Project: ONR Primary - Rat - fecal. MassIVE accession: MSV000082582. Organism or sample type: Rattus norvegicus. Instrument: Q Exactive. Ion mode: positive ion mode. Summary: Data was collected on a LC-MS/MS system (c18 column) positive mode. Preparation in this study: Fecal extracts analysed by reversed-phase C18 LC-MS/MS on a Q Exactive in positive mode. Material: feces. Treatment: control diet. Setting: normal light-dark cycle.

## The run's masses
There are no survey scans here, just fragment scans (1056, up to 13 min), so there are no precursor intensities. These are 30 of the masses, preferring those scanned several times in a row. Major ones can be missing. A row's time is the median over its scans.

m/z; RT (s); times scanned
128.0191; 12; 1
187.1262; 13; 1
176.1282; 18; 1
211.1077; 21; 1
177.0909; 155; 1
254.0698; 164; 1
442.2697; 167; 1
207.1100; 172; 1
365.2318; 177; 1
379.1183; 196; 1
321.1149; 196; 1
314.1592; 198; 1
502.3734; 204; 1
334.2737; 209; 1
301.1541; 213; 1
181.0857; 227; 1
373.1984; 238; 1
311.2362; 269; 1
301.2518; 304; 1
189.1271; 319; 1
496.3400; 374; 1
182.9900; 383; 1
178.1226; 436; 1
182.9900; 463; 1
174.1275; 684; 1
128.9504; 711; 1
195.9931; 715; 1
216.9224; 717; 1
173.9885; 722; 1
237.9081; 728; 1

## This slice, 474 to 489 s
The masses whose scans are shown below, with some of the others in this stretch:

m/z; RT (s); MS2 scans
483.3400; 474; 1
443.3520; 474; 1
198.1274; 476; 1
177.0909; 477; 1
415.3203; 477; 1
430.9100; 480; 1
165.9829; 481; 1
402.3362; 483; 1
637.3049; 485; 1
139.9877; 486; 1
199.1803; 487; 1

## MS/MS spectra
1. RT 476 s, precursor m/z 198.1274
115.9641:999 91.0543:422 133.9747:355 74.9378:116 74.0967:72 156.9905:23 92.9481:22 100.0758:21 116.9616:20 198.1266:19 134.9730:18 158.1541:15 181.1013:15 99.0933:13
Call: Composition C14H16N+; not identified further. Some main peaks are unassigned, so the spectrum may be mixed.

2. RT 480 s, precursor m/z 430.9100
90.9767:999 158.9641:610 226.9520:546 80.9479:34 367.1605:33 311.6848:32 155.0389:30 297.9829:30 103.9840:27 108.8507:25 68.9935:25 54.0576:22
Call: Reads as salt cluster ion. Confidence 0.80.

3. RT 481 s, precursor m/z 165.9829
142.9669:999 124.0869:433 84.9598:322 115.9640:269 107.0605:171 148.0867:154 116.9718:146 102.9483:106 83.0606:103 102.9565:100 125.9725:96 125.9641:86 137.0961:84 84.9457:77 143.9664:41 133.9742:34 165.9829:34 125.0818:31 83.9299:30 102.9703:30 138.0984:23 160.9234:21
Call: Reads as inorganic or metal-containing ion. Confidence 0.80.

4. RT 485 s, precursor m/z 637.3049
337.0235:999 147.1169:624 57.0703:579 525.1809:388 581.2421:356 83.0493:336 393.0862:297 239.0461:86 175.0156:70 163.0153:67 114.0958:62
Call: Tentative composition C33H51O8P2+. Confidence 0.66.
Candidates for C33H50O8P2 [M+H]+, with the chance of each:
- CC(C)(C)c1ccc(OP2(=O)OCC3(CO2)COP(=O)(Oc2ccc(C(C)(C)C)cc2C(C)(C)C)OC3)c(C(C)(C)C)c1, p=0.49
- none of these, p=0.51
Assigned peaks:
- 581.2421 C29H43O8P2+ (loss of C4H8)
- 525.1809 C25H35O8P2+ (loss of C8H16)
- 393.0862 C15H23O8P2+
- 337.0235 C11H15O8P2+
- 239.0461 C11H12O4P+
- 175.0156 C6H8O4P+
- 163.0153 C5H8O4P+
- 147.1169 C11H15+
- 83.0493 C5H7O+
- 57.0703 C4H9+

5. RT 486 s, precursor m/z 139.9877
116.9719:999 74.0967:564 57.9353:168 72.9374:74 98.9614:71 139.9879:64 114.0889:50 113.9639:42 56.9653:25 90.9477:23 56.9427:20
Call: Reads as inorganic or metal-containing ion. A better scan would help confirm this. Confidence 0.78.

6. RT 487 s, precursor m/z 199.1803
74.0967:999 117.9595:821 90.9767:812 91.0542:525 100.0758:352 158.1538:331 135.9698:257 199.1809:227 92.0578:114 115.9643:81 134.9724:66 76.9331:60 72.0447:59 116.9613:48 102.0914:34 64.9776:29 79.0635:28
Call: Tentative composition C11H23N2O+. Confidence 0.61. Class: Organic carbonic acids and derivatives.
Assigned peaks:
- 199.1809 C11H23N2O+ (precursor)
- 158.1538 C9H20NO+ (loss of C2H3N)
- 100.0758 C5H10NO+ (loss of C6H13N)
- 91.0542 C7H7+
- 74.0967 C4H12N+ (loss of C7H11NO)
- 72.0447 C3H6NO+ (loss of C8H17N)

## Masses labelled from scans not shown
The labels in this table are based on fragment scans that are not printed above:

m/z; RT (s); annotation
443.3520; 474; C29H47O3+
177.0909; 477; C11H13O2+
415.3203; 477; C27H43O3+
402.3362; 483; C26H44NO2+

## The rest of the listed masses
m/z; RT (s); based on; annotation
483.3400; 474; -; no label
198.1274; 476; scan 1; probably C14H16N+ (the spectrum may be mixed)
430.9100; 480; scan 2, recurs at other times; probably a salt cluster ion (perhaps background, or a peak's tail)
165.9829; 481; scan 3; probably an inorganic or metal-containing ion
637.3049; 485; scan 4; tentatively C33H51O8P2+
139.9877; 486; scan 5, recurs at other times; probably an inorganic or metal-containing ion (perhaps background, or a peak's tail)
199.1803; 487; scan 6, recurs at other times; tentatively C11H23N2O+ (perhaps background, or a peak's tail)